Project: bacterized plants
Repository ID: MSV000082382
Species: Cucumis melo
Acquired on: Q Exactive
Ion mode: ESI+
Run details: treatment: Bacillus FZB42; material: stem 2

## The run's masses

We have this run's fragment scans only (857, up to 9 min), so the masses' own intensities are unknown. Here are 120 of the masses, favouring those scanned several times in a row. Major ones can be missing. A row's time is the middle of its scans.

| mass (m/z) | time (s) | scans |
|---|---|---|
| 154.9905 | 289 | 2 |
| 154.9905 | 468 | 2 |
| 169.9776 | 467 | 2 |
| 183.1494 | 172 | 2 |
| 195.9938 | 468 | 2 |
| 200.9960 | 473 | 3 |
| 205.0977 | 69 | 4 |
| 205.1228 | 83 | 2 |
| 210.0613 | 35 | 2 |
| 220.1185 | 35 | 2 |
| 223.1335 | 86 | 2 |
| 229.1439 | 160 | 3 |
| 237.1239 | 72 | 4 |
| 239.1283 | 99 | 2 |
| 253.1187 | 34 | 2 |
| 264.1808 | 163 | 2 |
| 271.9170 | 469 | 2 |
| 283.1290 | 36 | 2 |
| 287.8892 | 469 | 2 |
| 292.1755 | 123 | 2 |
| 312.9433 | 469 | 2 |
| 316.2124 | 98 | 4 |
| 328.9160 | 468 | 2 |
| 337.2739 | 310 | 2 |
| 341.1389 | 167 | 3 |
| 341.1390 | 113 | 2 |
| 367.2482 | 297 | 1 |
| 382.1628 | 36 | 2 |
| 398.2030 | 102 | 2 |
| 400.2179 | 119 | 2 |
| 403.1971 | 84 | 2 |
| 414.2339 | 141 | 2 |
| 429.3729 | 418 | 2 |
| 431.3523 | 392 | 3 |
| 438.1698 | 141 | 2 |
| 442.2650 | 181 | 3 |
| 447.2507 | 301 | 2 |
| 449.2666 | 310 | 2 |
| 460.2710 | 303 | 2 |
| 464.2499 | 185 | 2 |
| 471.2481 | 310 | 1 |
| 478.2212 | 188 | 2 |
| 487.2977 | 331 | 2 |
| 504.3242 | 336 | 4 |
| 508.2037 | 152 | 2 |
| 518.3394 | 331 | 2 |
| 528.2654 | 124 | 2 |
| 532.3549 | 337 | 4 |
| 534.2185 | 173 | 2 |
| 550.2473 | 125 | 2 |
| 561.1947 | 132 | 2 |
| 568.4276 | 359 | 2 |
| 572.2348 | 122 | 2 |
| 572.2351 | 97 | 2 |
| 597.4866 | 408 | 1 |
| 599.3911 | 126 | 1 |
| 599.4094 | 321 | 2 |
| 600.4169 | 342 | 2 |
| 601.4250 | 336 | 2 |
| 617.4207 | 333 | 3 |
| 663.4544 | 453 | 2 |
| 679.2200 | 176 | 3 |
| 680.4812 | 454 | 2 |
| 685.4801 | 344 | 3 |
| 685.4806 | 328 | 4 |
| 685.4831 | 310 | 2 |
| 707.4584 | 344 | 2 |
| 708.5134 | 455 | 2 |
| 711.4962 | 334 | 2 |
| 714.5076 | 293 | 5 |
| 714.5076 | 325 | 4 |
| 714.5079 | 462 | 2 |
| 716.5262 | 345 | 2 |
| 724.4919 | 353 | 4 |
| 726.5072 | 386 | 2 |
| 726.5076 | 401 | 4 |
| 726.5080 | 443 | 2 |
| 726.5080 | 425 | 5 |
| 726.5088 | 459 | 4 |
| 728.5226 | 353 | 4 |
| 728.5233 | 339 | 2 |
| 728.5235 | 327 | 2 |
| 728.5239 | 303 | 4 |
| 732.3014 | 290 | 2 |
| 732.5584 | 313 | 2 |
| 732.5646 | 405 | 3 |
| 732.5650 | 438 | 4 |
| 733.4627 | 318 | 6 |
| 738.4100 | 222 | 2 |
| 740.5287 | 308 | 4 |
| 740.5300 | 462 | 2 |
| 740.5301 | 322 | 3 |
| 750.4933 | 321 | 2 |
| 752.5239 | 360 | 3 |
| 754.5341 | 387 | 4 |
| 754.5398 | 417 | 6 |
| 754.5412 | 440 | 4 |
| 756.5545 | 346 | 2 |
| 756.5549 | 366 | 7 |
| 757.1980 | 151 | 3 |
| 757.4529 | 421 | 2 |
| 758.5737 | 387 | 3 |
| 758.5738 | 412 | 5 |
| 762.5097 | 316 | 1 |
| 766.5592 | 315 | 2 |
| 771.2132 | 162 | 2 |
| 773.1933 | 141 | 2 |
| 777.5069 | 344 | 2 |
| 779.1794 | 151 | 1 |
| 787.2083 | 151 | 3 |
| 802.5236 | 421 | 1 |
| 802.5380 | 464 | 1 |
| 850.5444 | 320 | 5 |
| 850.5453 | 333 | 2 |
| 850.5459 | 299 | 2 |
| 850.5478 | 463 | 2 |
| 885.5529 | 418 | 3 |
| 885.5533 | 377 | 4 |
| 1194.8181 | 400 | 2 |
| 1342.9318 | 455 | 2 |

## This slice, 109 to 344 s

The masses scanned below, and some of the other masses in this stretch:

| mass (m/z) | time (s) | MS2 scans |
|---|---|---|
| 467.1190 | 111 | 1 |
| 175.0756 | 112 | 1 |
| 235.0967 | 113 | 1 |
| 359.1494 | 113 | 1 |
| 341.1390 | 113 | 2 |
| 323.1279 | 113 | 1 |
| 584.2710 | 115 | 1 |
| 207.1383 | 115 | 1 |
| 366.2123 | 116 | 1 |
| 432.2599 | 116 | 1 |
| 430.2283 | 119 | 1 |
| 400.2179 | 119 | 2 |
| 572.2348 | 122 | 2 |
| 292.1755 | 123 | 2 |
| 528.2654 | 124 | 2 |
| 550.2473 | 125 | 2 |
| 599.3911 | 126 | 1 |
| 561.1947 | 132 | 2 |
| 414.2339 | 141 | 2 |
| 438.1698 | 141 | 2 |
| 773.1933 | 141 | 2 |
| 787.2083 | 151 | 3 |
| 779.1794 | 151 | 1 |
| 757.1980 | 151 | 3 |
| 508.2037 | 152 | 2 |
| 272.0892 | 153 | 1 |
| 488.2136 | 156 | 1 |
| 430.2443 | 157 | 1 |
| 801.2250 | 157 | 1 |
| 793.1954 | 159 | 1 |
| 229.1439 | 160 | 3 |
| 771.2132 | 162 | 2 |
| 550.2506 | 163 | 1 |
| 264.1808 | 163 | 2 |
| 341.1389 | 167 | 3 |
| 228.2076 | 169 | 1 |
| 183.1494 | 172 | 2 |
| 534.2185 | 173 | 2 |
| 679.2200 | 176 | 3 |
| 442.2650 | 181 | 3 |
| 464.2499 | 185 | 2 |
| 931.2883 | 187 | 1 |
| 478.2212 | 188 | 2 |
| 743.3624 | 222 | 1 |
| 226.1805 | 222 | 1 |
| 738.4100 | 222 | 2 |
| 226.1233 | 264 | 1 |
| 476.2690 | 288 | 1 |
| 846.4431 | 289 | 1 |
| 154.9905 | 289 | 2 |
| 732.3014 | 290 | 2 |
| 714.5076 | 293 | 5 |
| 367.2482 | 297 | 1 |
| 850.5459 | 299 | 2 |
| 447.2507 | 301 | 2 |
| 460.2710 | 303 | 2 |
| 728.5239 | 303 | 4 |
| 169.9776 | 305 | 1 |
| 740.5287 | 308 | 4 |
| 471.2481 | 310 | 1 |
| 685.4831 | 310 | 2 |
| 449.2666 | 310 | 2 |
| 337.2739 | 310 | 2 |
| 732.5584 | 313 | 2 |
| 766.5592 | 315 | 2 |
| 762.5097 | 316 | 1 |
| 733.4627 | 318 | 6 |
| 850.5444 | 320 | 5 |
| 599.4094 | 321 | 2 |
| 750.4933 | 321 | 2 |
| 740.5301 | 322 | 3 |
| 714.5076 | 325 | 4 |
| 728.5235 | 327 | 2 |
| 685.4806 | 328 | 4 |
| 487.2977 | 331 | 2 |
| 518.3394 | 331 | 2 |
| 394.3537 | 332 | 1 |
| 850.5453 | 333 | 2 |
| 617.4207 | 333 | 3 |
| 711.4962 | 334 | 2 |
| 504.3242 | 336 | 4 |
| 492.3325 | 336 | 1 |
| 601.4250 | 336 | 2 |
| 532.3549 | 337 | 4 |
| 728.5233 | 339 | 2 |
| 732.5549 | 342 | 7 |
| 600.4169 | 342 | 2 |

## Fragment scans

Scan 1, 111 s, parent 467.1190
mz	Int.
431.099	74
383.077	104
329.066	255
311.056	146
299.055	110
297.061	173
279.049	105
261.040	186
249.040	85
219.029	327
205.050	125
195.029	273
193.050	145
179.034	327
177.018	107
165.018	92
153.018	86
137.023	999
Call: Likely formula C21H22O12 ([M+H]+, ion C21H23O12+).
Assigned peaks: 137.023 C7H5O3+; 153.018 C7H5O4+; 165.018 C8H5O4+; 177.018 C9H5O4+; 179.034 C9H7O4+; 193.050 C10H9O4+; 195.029 C9H7O5+; 205.050 C11H9O4+; 219.029 C11H7O5+; 249.040 C12H9O6+; 261.040 C13H9O6+; 279.049 C13H11O7+ (loss of C8H12O5); 297.061 C13H13O8+ (loss of C8H10O4); 299.055 C16H11O6+ (loss of C5H12O6); 329.066 C17H13O7+ (loss of C4H10O5); 383.077 C20H15O8+; 431.099 C21H19O10+ (loss of 2 H2O)

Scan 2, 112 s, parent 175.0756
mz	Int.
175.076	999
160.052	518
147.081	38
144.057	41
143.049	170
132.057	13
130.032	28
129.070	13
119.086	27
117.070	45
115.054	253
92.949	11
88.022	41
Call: The ion is C11H11O2+.
Assigned peaks: 115.054 C9H7+ (loss of C2H4O2); 117.070 C9H9+ (loss of C2H2O2); 119.086 C9H11+ (loss of C2O2); 143.049 C10H7O+ (loss of CH4O); 147.081 C10H11O+ (loss of CO); 160.052 C10H8O2+•; 175.076 C11H11O2+ precursor

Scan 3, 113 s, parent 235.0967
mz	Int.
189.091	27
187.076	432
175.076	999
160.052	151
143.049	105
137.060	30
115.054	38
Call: The ion is C13H15O4+.
Assigned peaks: 143.049 C10H7O+ (loss of C3H8O3); 160.052 C10H8O2+•; 175.076 C11H11O2+ (loss of C2H4O2); 187.076 C12H11O2+ (loss of CH4O2)

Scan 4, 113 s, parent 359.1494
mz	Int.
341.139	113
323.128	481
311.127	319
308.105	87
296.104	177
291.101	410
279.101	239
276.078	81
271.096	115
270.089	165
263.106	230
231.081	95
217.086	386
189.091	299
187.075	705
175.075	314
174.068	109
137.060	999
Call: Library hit: pinoresinol; C20H22O6; [M+H]+; COc1cc(C2OCC3C(c4ccc(O)c(OC)c4)OCC23)ccc1O.
Assigned peaks: 137.060 C8H9O2+; 174.068 C11H10O2+•; 175.075 C11H11O2+ (loss of C9H12O4); 187.075 C12H11O2+ (loss of C8H12O4); 189.091 C12H13O2+ (loss of C8H10O4); 217.086 C13H13O3+ (loss of C7H10O3); 231.081 C17H11O+; 263.106 C18H15O2+; 270.089 C16H14O4+•; 271.096 C16H15O4+ (loss of C4H8O2); 279.101 C18H15O3+; 291.101 C19H15O3+; 296.104 C18H16O4+•; 311.127 C19H19O4+ (loss of CH4O2); 323.128 C20H19O4+ (loss of 2 H2O); 341.139 C20H21O5+ (loss of H2O)

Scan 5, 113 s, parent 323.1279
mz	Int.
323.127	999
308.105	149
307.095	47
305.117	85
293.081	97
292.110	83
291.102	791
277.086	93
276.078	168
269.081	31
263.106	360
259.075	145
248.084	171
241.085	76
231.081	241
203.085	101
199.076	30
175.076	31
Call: Elutes with scan 4, and the two masses fit one molecule, C20H22O6, as [M+H]+ there and [M+H-2H2O]+ here. The ion is then C20H19O4+.
Assigned peaks: 203.085 C16H11+ (loss of C4H8O4); 231.081 C17H11O+ (loss of C3H8O3); 241.085 C15H13O3+ (loss of C5H6O); 248.084 C17H12O2+•; 259.075 C18H11O2+; 263.106 C18H15O2+ (loss of C2H4O2); 276.078 C18H12O3+•; 277.086 C18H13O3+ (loss of C2H6O); 291.102 C19H15O3+ (loss of CH4O); 292.110 C19H16O3+•; 293.081 C18H13O4+ (loss of C2H6); 305.117 C20H17O3+ (loss of H2O); 308.105 C19H16O4+•; 323.127 C20H19O4+ precursor

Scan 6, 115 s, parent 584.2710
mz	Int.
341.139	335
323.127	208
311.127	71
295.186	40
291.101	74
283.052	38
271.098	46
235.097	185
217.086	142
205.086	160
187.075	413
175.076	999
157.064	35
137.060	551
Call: Likely formula C28H38O12 ([M+NH4]+, ion C28H42NO12+). Class: Lignan glycosides.
Assigned peaks: 137.060 C8H9O2+; 175.076 C11H11O2+; 187.075 C12H11O2+; 205.086 C12H13O3+; 217.086 C13H13O3+; 235.097 C13H15O4+; 291.101 C19H15O3+; 311.127 C19H19O4+

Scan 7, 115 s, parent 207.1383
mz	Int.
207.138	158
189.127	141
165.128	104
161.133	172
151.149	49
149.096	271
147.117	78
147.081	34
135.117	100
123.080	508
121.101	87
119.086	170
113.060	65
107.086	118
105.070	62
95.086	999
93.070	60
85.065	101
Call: The ion is C13H19O2+.
Assigned peaks: 85.065 C5H9O+ (loss of C8H10O); 93.070 C7H9+ (loss of C6H10O2); 95.086 C7H11+ (loss of C6H8O2); 105.070 C8H9+ (loss of C5H10O2); 107.086 C8H11+ (loss of C5H8O2); 113.060 C6H9O2+ (loss of C7H10); 119.086 C9H11+ (loss of C4H8O2); 121.101 C9H13+ (loss of C4H6O2); 123.080 C8H11O+ (loss of C5H8O); 135.117 C10H15+ (loss of C3H4O2); 147.117 C11H15+ (loss of C2H4O2); 149.096 C10H13O+ (loss of C3H6O); 151.149 C11H19+ (loss of C2O2); 161.133 C12H17+ (loss of CH2O2); 165.128 C11H17O+ (loss of C2H2O); 189.127 C13H17O+ (loss of H2O); 207.138 C13H19O2+ precursor

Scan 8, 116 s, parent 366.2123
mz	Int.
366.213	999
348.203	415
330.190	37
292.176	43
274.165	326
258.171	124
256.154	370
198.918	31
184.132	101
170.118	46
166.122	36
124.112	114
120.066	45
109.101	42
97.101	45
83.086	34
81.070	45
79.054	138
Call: Likely formula C16H31NO8 ([M+H]+, ion C16H32NO8+).
Assigned peaks: 79.054 C6H7+; 81.070 C6H9+; 83.086 C6H11+; 97.101 C7H13+; 109.101 C8H13+; 120.066 C4H10NO3+; 124.112 C8H14N+; 166.122 C10H16NO+; 170.118 C9H16NO2+ (loss of C7H16O6); 256.154 C13H22NO4+; 258.171 C13H24NO4+ (loss of C3H8O4); 274.165 C13H24NO5+ (loss of C3H8O3); 292.176 C13H26NO6+ (loss of C3H6O2); 330.190 C16H28NO6+ (loss of 2 H2O); 348.203 C16H30NO7+ (loss of H2O); 366.213 C16H32NO8+ precursor

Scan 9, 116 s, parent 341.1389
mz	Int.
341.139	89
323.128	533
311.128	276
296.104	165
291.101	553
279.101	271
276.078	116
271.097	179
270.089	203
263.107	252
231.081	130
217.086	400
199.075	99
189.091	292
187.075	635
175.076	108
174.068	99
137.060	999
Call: Comes out with scan 4, and the two masses fit one molecule, C20H22O6, as [M+H]+ there and [M+H-H2O]+ here. So this ion is probably C20H21O5+.
Assigned peaks: 137.060 C8H9O2+; 175.076 C11H11O2+ (loss of C9H10O3); 187.075 C12H11O2+ (loss of C8H10O3); 189.091 C12H13O2+ (loss of C8H8O3); 199.075 C13H11O2+ (loss of C7H10O3); 217.086 C13H13O3+ (loss of C7H8O2); 231.081 C17H11O+; 263.107 C18H15O2+ (loss of C2H6O3); 270.089 C16H14O4+•; 271.097 C16H15O4+ (loss of C4H6O); 276.078 C18H12O3+•; 279.101 C18H15O3+ (loss of C2H6O2); 291.101 C19H15O3+; 296.104 C18H16O4+•; 311.128 C19H19O4+ (loss of CH2O); 323.128 C20H19O4+ (loss of H2O); 341.139 C20H21O5+ precursor

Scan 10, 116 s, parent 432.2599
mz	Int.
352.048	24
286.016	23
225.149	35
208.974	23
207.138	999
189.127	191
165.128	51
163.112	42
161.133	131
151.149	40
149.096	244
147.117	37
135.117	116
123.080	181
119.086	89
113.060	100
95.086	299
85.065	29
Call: Likely formula C21H34O8 ([M+NH4]+, ion C21H38NO8+).
Assigned peaks: 95.086 C7H11+; 113.060 C6H9O2+; 119.086 C9H11+; 123.080 C8H11O+; 135.117 C10H15+; 149.096 C10H13O+; 151.149 C11H19+; 161.133 C12H17+; 163.112 C11H15O+; 165.128 C11H17O+; 189.127 C13H17O+; 207.138 C13H19O2+

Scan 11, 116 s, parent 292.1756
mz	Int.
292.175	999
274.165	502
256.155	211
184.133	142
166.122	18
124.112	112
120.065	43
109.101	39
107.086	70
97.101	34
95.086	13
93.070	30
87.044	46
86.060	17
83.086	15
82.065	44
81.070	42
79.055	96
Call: The ion is C13H26NO6+.
Assigned peaks: 79.055 C6H7+; 81.070 C6H9+; 82.065 C5H8N+; 87.044 C4H7O2+; 93.070 C7H9+; 97.101 C7H13+ (loss of C6H13NO6); 107.086 C8H11+; 109.101 C8H13+ (loss of C5H13NO6); 120.065 C4H10NO3+ (loss of C9H16O3); 124.112 C8H14N+ (loss of C5H12O6); 184.133 C10H18NO2+ (loss of C3H8O4); 256.155 C13H22NO4+ (loss of 2 H2O); 274.165 C13H24NO5+ (loss of H2O); 292.175 C13H26NO6+ precursor
Possible structures for C13H25NO6 [M+H]+ (probability): 7% O=C(O)CCCCCCCC(=O)NC(CO)(CO)CO (in silico); 3% O=C(O)CCCCCCCC(=O)NCC(O)C(O)CO (in silico); 90% other

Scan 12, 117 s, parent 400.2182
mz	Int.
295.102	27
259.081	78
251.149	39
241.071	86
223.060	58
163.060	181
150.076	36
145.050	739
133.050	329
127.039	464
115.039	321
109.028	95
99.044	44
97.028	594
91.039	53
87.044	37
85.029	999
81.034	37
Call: Likely formula C16H30O10 ([M+NH4]+, ion C16H34NO10+). Class: Fatty Acyls.
Assigned peaks: 85.029 C4H5O2+; 91.039 C3H7O3+; 97.028 C5H5O2+; 99.044 C5H7O2+; 109.028 C6H5O2+; 115.039 C5H7O3+; 127.039 C6H7O3+; 133.050 C5H9O4+; 145.050 C6H9O4+; 163.060 C6H11O5+
Possible structures for C16H30O10 [M+NH4]+ (probability): 13% CC(C)CCOC1OC(COC2OCC(O)C(O)C2O)C(O)C(O)C1O; 7% CCCCCOC1OC(COC2OCC(O)C(O)C2O)C(O)C(O)C1O (in silico); 80% other

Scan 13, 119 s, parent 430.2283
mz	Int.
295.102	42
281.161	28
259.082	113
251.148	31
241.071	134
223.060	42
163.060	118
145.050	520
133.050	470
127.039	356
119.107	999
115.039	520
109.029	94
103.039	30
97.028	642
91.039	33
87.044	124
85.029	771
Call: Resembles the [M+NH4]+ spectrum of 3-Hexenylvicianoside (CCC=CCCOC1OC(COC2OCC(O)C(O)C2O)C(O)C(O)C1O, m/z 412.2177); the precursor differs by +H2O. That gives C17H36NO11+. The link is tentative.
Assigned peaks: 85.029 C4H5O2+; 87.044 C4H7O2+; 91.039 C3H7O3+; 97.028 C5H5O2+; 103.039 C4H7O3+; 109.029 C6H5O2+; 115.039 C5H7O3+; 119.107 C6H15O2+; 127.039 C6H7O3+; 133.050 C5H9O4+; 145.050 C6H9O4+; 163.060 C6H11O5+; 223.060 C11H11O5+; 251.148 C11H23O6+ (loss of C6H13NO5)

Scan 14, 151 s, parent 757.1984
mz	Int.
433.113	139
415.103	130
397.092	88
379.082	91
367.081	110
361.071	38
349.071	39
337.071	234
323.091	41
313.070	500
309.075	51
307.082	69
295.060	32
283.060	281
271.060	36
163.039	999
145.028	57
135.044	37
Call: Tentatively O=C(C=Cc1ccc(O)c(O)c1)OCC1OC(OC2C(c3c(O)cc4oc(-c5ccc(O)cc5)cc(=O)c4c3O)OC(CO)C(O)C2O)C(O)C(O)C1O or a related isomer (C36H36O18, [M+H]+). Class: Flavonoids.
Assigned peaks: 145.028 C9H5O2+; 163.039 C9H7O3+; 283.060 C16H11O5+; 307.082 C15H15O7+; 309.075 C18H13O5+; 313.070 C17H13O6+; 323.091 C19H15O5+; 337.071 C19H13O6+; 367.081 C20H15O7+; 379.082 C21H15O7+; 397.092 C21H17O8+; 415.103 C21H19O9+; 433.113 C21H21O10+
Possible structures for C36H36O18 [M+H]+ (probability): 23% O=C(C=Cc1ccc(O)c(O)c1)OCC1OC(OC2C(c3c(O)cc4oc(-c5ccc(O)cc5)cc(=O)c4c3O)OC(CO)C(O)C2O)C(O)C(O)C1O; 8% Isovitexin 7-O-(6'''-caffeoyl)-glucopyranoside, O=C(C=Cc1ccc(O)c(O)c1)OCC1OC(Oc2cc3oc(-c4ccc(O)cc4)cc(=O)c3c(O)c2C2OC(CO)C(O)C(O)C2O)C(O)C(O)C1O; 69% other

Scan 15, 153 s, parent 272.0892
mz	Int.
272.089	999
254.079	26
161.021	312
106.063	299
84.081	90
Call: Likely formula C13H15NO4 ([M+Na]+, ion C13H15NNaO4+).
Assigned peaks: 84.081 C5H10N+ (loss of C8H5NaO4); 106.063 C5H9NNa+ (loss of C8H6O4); 161.021 C7H6NaO3+ (loss of C6H9NO); 254.079 C13H13NNaO3+ (loss of H2O); 272.089 C13H15NNaO4+ precursor
Possible structures for C13H15NO4 [M+Na]+ (probability): 17% 1-(3-hydroxybenzoyl)piperidine-2-carboxylic acid, O=C(O)C1CCCCN1C(=O)c1cccc(O)c1; 83% other

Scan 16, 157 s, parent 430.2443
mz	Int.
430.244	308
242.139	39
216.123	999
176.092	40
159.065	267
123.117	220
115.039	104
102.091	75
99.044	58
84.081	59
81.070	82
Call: [M+H]+ of C21H35NO8, probably COC(=O)CCC(=O)OCCN1C(C)(C)CC(OC(=O)CCC(=O)OC)CC1(C)C. Class: Carboxylic acids and derivatives.
Assigned peaks: 81.070 C6H9+; 84.081 C5H10N+ tetrahydropyridinium (piperidine type); 99.044 C5H7O2+; 102.091 C5H12NO+; 115.039 C5H7O3+ (piece *C(=O)CCC(=O)OC); 123.117 C9H15+; 159.065 C7H11O4+ (piece *CCOC(=O)CCC(=O)OC); 216.123 C10H18NO4+; 430.244 C21H36NO8+ precursor
Possible structures for C21H35NO8 [M+H]+ (probability): 78% COC(=O)CCC(=O)OCCN1C(C)(C)CC(OC(=O)CCC(=O)OC)CC1(C)C; 22% other

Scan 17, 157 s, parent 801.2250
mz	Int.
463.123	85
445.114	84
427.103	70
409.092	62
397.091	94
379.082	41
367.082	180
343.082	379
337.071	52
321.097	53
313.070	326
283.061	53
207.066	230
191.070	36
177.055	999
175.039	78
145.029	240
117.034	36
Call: Tentatively 6'''-O-Sinapoylsaponarin, COc1cc(C=CC(=O)OCC2OC(Oc3cc4oc(-c5ccc(O)cc5)cc(=O)c4c(O)c3C3OC(CO)C(O)C(O)C3O)C(O)C(O)C2O)cc(OC)c1O or a related isomer (C38H40O19, [M+H]+). Class: Flavonoids.
Assigned peaks: 145.029 C9H5O2+; 175.039 C10H7O3+; 177.055 C10H9O3+; 207.066 C11H11O4+; 283.061 C16H11O5+; 313.070 C17H13O6+; 321.097 C16H17O7+; 337.071 C19H13O6+; 343.082 C18H15O7+; 367.082 C20H15O7+; 379.082 C21H15O7+; 397.091 C21H17O8+; 409.092 C22H17O8+; 427.103 C22H19O9+; 445.114 C22H21O10+; 463.123 C22H23O11+
Possible structures for C38H40O19 [M+H]+ (probability): 14% 6'''-O-Sinapoylsaponarin, COc1cc(C=CC(=O)OCC2OC(Oc3cc4oc(-c5ccc(O)cc5)cc(=O)c4c(O)c3C3OC(CO)C(O)C(O)C3O)C(O)C(O)C2O)cc(OC)c1O; 9% 2''-O-(6-sinapoylglucosyl)isovitexin, COc1cc(C=CC(=O)OCC2OC(OC3C(c4c(O)cc5oc(-c6ccc(O)cc6)cc(=O)c5c4O)OC(CO)C(O)C3O)C(O)C(O)C2O)cc(OC)c1O; 77% other

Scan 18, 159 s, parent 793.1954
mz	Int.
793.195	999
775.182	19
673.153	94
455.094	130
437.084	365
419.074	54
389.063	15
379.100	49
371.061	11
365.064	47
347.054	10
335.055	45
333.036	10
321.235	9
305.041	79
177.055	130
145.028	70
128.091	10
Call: Likely formula C37H38O18 ([M+Na]+, ion C37H38NaO18+).
Assigned peaks: 145.028 C9H5O2+; 177.055 C10H9O3+; 305.041 C16H10NaO5+; 335.055 C19H11O6+; 365.064 C18H14NaO7+; 379.100 C16H20NaO9+; 389.063 C20H14NaO7+; 419.074 C21H16NaO8+; 437.084 C21H18NaO9+; 455.094 C21H20NaO10+; 775.182 C37H36NaO17+ (loss of H2O); 793.195 C37H38NaO18+ precursor
Possible structures for C37H38O18 [M+Na]+ (probability): 27% 2''-O-(6-feruloylglucosyl)isovitexin, COc1cc(C=CC(=O)OCC2OC(OC3C(c4c(O)cc5oc(-c6ccc(O)cc6)cc(=O)c5c4O)OC(CO)C(O)C3O)C(O)C(O)C2O)ccc1O; 12% 6'''-Feruloylsaponarin, COc1cc(C=CC(=O)OCC2OC(Oc3cc4oc(-c5ccc(O)cc5)cc(=O)c4c(O)c3C3OC(CO)C(O)C(O)C3O)C(O)C(O)C2O)ccc1O; 61% other

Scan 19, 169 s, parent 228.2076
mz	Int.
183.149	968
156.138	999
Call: Ion formula probably C12H26N3O+.
Assigned peaks: 156.138 C9H18NO+ (loss of C3H8N2); 183.149 C10H19N2O+ (loss of C2H7N)

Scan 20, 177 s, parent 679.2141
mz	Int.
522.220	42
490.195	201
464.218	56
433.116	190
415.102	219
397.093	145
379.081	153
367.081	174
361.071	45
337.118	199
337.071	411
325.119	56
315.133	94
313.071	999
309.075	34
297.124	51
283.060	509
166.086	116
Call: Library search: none. Candidate ion formulas, none certain: C34H35N2O13+ 0.20.

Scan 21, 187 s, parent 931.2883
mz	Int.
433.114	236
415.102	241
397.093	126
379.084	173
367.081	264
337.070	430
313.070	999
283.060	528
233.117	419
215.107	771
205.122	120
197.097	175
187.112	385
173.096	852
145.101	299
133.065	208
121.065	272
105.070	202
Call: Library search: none. No formula scored well. Fragments with one fitting formula: 145.101 C11H13+, 121.065 C8H9O+, 105.070 C8H9+.

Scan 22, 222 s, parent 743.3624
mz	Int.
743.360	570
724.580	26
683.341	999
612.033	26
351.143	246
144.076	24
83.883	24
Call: Likely Cucurbitacin B 2-O-beta-D-glucoside, CC(=O)OC(C)(C)C=CC(=O)C(C)(O)C1C(O)CC2(C)C3CC=C4C(CC(OC5OC(CO)C(O)C(O)C5O)C(=O)C4(C)C)C3(C)C(=O)CC12C or a close isomer (C38H56O13, [M+Na]+). Class: Steroids and steroid derivatives.
Assigned peaks: 683.341 C36H52NaO11+ (loss of C2H4O2); 743.360 C38H56NaO13+ precursor
Possible structures for C38H56O13 [M+Na]+ (probability): 17% Cucurbitacin B 2-O-beta-D-glucoside, CC(=O)OC(C)(C)C=CC(=O)C(C)(O)C1C(O)CC2(C)C3CC=C4C(CC(OC5OC(CO)C(O)C(O)C5O)C(=O)C4(C)C)C3(C)C(=O)CC12C; 4% CC(=O)OC1CC2(C)C3CC=C4C(CC(OC5OC(CO)C(O)C(O)C5O)C(=O)C4(C)C)C3(C)C(=O)CC2(C)C1C(C)(O)C(=O)C=CC(C)(C)O (in silico); 79% other

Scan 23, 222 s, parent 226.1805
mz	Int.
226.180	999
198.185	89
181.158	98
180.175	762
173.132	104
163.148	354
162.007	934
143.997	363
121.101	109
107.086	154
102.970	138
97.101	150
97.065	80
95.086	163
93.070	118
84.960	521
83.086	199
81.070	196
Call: Ion formula probably C13H24NO2+.
Assigned peaks: 81.070 C6H9+ (loss of C7H15NO2); 83.086 C6H11+ (loss of C7H13NO2); 93.070 C7H9+ (loss of C6H15NO2); 95.086 C7H11+ (loss of C6H13NO2); 97.065 C6H9O+ (loss of C7H15NO); 97.101 C7H13+ (loss of C6H11NO2); 107.086 C8H11+ (loss of C5H13NO2); 121.101 C9H13+ (loss of C4H11NO2); 163.148 C12H19+ (loss of CH5NO2); 173.132 C13H17+ (loss of 2 H2O + NH3); 180.175 C12H22N+ (loss of CH2O2); 181.158 C12H21O+ (loss of CH3NO); 198.185 C12H24NO+ (loss of CO); 226.180 C13H24NO2+ precursor

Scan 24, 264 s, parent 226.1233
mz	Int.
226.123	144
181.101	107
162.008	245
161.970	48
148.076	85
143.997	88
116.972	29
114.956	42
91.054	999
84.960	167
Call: Ion formula probably C15H16NO+.
Assigned peaks: 91.054 C7H7+ (loss of C8H9NO); 148.076 C9H10NO+ (loss of C6H6); 181.101 C14H13+ (loss of CH3NO); 226.123 C15H16NO+ precursor

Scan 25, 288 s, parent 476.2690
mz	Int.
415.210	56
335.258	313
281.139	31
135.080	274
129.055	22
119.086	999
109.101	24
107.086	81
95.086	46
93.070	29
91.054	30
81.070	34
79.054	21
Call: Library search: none. Candidate ion formulas, none certain: C23H42NO7S+ 0.61. Under C23H42NO7S+: assigned ions: 335.258 C21H35O3+, 135.080 C9H11O+, 119.086 C9H11+, 107.086 C8H11+, 95.086 C7H11+.

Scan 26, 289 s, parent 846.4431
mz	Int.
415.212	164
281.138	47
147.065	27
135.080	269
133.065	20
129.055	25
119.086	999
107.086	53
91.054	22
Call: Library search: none. No formula scored well. Fragments with one fitting formula: 135.080 C9H11O+, 119.086 C9H11+, 107.086 C8H11+.

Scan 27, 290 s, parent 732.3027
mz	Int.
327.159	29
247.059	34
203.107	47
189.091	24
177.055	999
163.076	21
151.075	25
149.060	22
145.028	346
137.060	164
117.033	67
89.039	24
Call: Tentatively COc1cc(C=CC(=O)OCC(Cc2ccc(O)c(OC)c2)C(COC(=O)C=Cc2ccc(O)c(OC)c2)Cc2ccc(O)c(OC)c2)ccc1O (C40H42O12, [M+NH4]+). Class: Dibenzylbutane lignans.
Assigned peaks: 117.033 C8H5O+; 137.060 C8H9O2+; 145.028 C9H5O2+; 177.055 C10H9O3+; 203.107 C13H15O2+
Possible structures for C40H42O12 [M+NH4]+ (probability): 65% COc1cc(C=CC(=O)OCC(Cc2ccc(O)c(OC)c2)C(COC(=O)C=Cc2ccc(O)c(OC)c2)Cc2ccc(O)c(OC)c2)ccc1O; 7% COc1ccc(C=CC(=O)OCC(Cc2ccc(O)c(OC)c2)C(COC(=O)C=Cc2ccc(O)c(OC)c2)Cc2ccc(O)c(OC)c2)cc1O; 28% other

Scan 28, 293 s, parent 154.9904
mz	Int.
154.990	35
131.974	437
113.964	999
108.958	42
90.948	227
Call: Reads as inorganic or metal-containing ion.

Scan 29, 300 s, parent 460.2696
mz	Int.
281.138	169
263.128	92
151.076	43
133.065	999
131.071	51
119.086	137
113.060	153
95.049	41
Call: Ion formula probably C26H38NO6+.
Assigned peaks: 95.049 C6H7O+; 113.060 C6H9O2+; 119.086 C9H11+; 131.071 C6H11O3+; 133.065 C9H9O+; 151.076 C9H11O2+; 263.128 C15H19O4+ (loss of C11H19NO2); 281.138 C15H21O5+ (loss of C11H17NO)

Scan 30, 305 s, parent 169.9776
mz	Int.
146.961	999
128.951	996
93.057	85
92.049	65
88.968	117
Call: Reads as inorganic or metal-containing ion.

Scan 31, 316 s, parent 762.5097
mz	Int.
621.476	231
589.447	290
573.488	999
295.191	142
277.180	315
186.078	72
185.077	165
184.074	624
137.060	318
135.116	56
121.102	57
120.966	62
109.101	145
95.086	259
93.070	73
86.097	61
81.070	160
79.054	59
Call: The ion is best explained as C43H73NO8P+.
Assigned peaks: 79.054 C6H7+; 81.070 C6H9+; 86.097 C5H12N+; 93.070 C7H9+; 95.086 C7H11+; 109.101 C8H13+; 121.102 C9H13+; 135.116 C10H15+; 137.060 C8H9O2+; 184.074 C5H15NO4P+; 277.180 C17H25O3+; 295.191 C17H27O4+; 573.488 C37H65O4+ (loss of C6H8NO4P)

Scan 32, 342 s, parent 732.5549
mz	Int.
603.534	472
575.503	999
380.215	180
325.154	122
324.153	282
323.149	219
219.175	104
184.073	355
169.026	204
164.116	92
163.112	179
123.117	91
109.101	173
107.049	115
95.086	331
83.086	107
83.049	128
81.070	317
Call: The ion is C40H79NO8P+. Class: Glycerophospholipids. A better scan would help confirm this.
Assigned peaks: 81.070 C6H9+; 83.049 C5H7O+; 83.086 C6H11+; 95.086 C7H11+; 107.049 C7H7O+; 109.101 C8H13+; 123.117 C9H15+; 163.112 C11H15O+; 169.026 C4H10O5P+; 184.073 C5H15NO4P+; 219.175 C15H23O+; 575.503 C37H67O4+; 603.534 C39H71O4+

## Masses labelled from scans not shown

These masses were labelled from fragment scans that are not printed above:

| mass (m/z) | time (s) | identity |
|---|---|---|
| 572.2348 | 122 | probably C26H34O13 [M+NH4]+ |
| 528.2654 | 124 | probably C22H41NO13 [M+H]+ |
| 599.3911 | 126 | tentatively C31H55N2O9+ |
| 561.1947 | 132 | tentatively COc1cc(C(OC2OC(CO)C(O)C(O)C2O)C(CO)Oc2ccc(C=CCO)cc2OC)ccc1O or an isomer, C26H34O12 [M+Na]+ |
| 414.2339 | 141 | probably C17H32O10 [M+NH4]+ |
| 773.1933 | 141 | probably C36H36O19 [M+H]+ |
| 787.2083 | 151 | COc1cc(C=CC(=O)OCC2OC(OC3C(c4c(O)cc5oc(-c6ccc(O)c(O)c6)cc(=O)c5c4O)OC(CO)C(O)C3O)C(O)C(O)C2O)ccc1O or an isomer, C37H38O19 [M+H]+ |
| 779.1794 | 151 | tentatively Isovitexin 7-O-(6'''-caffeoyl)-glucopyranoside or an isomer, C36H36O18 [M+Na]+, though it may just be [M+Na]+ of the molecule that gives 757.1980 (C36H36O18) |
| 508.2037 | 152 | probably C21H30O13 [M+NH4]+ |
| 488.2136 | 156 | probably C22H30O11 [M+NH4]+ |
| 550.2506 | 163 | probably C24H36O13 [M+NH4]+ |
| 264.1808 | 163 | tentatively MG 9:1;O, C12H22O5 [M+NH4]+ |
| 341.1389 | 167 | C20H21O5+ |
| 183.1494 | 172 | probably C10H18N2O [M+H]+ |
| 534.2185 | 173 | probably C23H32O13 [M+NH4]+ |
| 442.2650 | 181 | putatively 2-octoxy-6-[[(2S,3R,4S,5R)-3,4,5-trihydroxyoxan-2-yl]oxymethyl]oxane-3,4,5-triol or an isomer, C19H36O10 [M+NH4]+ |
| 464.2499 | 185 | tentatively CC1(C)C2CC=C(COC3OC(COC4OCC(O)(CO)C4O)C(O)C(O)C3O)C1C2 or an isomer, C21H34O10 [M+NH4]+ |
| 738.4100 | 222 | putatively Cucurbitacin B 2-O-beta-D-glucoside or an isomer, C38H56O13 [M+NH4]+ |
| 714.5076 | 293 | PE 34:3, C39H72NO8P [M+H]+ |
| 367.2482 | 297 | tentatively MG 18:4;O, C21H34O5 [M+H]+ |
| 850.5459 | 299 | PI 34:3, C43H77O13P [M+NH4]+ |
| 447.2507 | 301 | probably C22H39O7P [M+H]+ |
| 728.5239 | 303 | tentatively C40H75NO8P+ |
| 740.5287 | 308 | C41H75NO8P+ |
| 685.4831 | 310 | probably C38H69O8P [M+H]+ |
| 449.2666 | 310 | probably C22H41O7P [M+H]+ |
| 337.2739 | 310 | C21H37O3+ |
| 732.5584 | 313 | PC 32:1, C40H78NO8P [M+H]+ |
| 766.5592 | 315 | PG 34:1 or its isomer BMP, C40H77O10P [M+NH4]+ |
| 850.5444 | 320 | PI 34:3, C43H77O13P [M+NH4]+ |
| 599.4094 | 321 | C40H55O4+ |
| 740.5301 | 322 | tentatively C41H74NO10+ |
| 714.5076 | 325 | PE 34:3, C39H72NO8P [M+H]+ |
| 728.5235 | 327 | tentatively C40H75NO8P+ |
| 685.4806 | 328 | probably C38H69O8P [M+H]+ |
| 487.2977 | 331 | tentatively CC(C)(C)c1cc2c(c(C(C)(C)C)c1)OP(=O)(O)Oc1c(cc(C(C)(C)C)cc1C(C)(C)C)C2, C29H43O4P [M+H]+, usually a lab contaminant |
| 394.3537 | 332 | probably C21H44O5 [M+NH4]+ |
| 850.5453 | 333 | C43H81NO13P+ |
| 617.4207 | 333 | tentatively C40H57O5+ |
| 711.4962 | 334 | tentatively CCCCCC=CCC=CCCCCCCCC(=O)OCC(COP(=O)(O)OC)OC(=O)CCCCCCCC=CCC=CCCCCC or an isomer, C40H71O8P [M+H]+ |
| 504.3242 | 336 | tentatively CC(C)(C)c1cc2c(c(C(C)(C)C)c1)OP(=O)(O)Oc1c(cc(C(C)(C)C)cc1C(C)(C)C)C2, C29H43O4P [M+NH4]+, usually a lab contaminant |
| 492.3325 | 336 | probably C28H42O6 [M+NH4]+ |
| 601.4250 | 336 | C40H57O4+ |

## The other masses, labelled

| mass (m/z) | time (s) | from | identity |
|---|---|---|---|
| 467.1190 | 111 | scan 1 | probably C21H22O12 [M+H]+ |
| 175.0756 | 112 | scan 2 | C11H11O2+ |
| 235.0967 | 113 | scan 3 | C13H15O4+ |
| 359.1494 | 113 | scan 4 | putatively pinoresinol, C20H22O6 [M+H]+ |
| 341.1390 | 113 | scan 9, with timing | probably [M+H-H2O]+ of the molecule that gives 359.1494 (putatively pinoresinol) |
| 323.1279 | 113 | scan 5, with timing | probably [M+H-2H2O]+ of the molecule that gives 359.1494 (putatively pinoresinol) |
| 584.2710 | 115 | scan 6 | probably C28H38O12 [M+NH4]+ |
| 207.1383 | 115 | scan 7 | C13H19O2+ |
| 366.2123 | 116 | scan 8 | probably C16H31NO8 [M+H]+ |
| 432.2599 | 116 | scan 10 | probably C21H34O8 [M+NH4]+ |
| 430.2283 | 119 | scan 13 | C17H36NO11+ |
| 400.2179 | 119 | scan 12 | probably C16H30O10 [M+NH4]+ |
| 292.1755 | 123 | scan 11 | C13H26NO6+ |
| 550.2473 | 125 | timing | probably [M+Na]+ of the molecule that gives 528.2654 (C22H41NO13) |
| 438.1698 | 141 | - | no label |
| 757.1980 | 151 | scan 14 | tentatively O=C(C=Cc1ccc(O)c(O)c1)OCC1OC(OC2C(c3c(O)cc4oc(-c5ccc(O)cc5)cc(=O)c4c3O)OC(CO)C(O)C2O)C(O)C(O)C1O or an isomer, C36H36O18 [M+H]+ |
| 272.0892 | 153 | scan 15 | probably C13H15NO4 [M+Na]+ |
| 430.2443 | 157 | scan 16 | likely COC(=O)CCC(=O)OCCN1C(C)(C)CC(OC(=O)CCC(=O)OC)CC1(C)C, C21H35NO8 [M+H]+, usually a lab contaminant |
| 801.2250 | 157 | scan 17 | tentatively 6'''-O-Sinapoylsaponarin or an isomer, C38H40O19 [M+H]+ |
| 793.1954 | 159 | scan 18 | probably C37H38O18 [M+Na]+ |
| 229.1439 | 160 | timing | probably [M+H-H2O]+ of the molecule that gives 264.1808 (tentatively MG 9:1;O) |
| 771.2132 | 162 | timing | probably [M+H]+ of the molecule that gives 793.1954 (C37H38O18) |
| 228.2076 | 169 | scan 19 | tentatively C12H26N3O+ |
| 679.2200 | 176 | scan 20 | no label |
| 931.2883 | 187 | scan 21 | no label |
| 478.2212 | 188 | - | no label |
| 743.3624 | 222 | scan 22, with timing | probably [M+Na]+ of the molecule that gives 738.4100 (putatively Cucurbitacin B 2-O-beta-D-glucoside or an isomer) |
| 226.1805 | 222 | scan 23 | tentatively C13H24NO2+ |
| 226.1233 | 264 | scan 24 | tentatively C15H16NO+ |
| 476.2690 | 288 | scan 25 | no label |
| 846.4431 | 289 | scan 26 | no label |
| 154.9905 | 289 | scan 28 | probably an inorganic or metal-containing ion |
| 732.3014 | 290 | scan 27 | tentatively COc1cc(C=CC(=O)OCC(Cc2ccc(O)c(OC)c2)C(COC(=O)C=Cc2ccc(O)c(OC)c2)Cc2ccc(O)c(OC)c2)ccc1O, C40H42O12 [M+NH4]+ |
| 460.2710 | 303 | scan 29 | tentatively C26H38NO6+ |
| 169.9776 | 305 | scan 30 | probably an inorganic or metal-containing ion |
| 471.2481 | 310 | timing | probably [M+Na]+ of the molecule that gives 449.2666 (C22H41O7P) |
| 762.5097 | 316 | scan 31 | C43H73NO8P+ |
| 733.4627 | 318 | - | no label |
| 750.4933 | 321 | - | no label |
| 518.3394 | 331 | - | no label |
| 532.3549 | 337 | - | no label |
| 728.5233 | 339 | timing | probably [M+NH4]+ of the molecule that gives 711.4962 (C40H71O8P) |
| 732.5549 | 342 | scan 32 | probably C40H79NO8P+ |
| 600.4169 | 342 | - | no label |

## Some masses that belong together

- At 113 s, 3 masses probably come from one molecule, putatively pinoresinol (C20H22O6): 359.1494 [M+H]+, 341.1390 [M+H-H2O]+ and 323.1279 [M+H-2H2O]+.
- At 124 s, 2 masses probably come from one molecule, C22H41NO13: 528.2654 [M+H]+ and 550.2473 [M+Na]+.
- At 159 s, 2 masses probably come from one molecule, C37H38O18: 793.1954 [M+Na]+ and 771.2132 [M+H]+.
- At 163 s, 2 masses probably come from one molecule, tentatively MG 9:1;O (C12H22O5): 264.1808 [M+NH4]+ and 229.1439 [M+H-H2O]+.
- At 222 s, 2 masses probably come from one molecule, putatively Cucurbitacin B 2-O-beta-D-glucoside or an isomer (C38H56O13): 738.4100 [M+NH4]+ and 743.3624 [M+Na]+.
- At 310 s, 2 masses probably come from one molecule, C22H41O7P: 449.2666 [M+H]+ and 471.2481 [M+Na]+.
- At 334 s, 2 masses probably come from one molecule, tentatively CCCCCC=CCC=CCCCCCCCC(=O)OCC(COP(=O)(O)OC)OC(=O)CCCCCCCC=CCC=CCCCCC or an isomer (C40H71O8P): 711.4962 [M+H]+ and 728.5233 [M+NH4]+.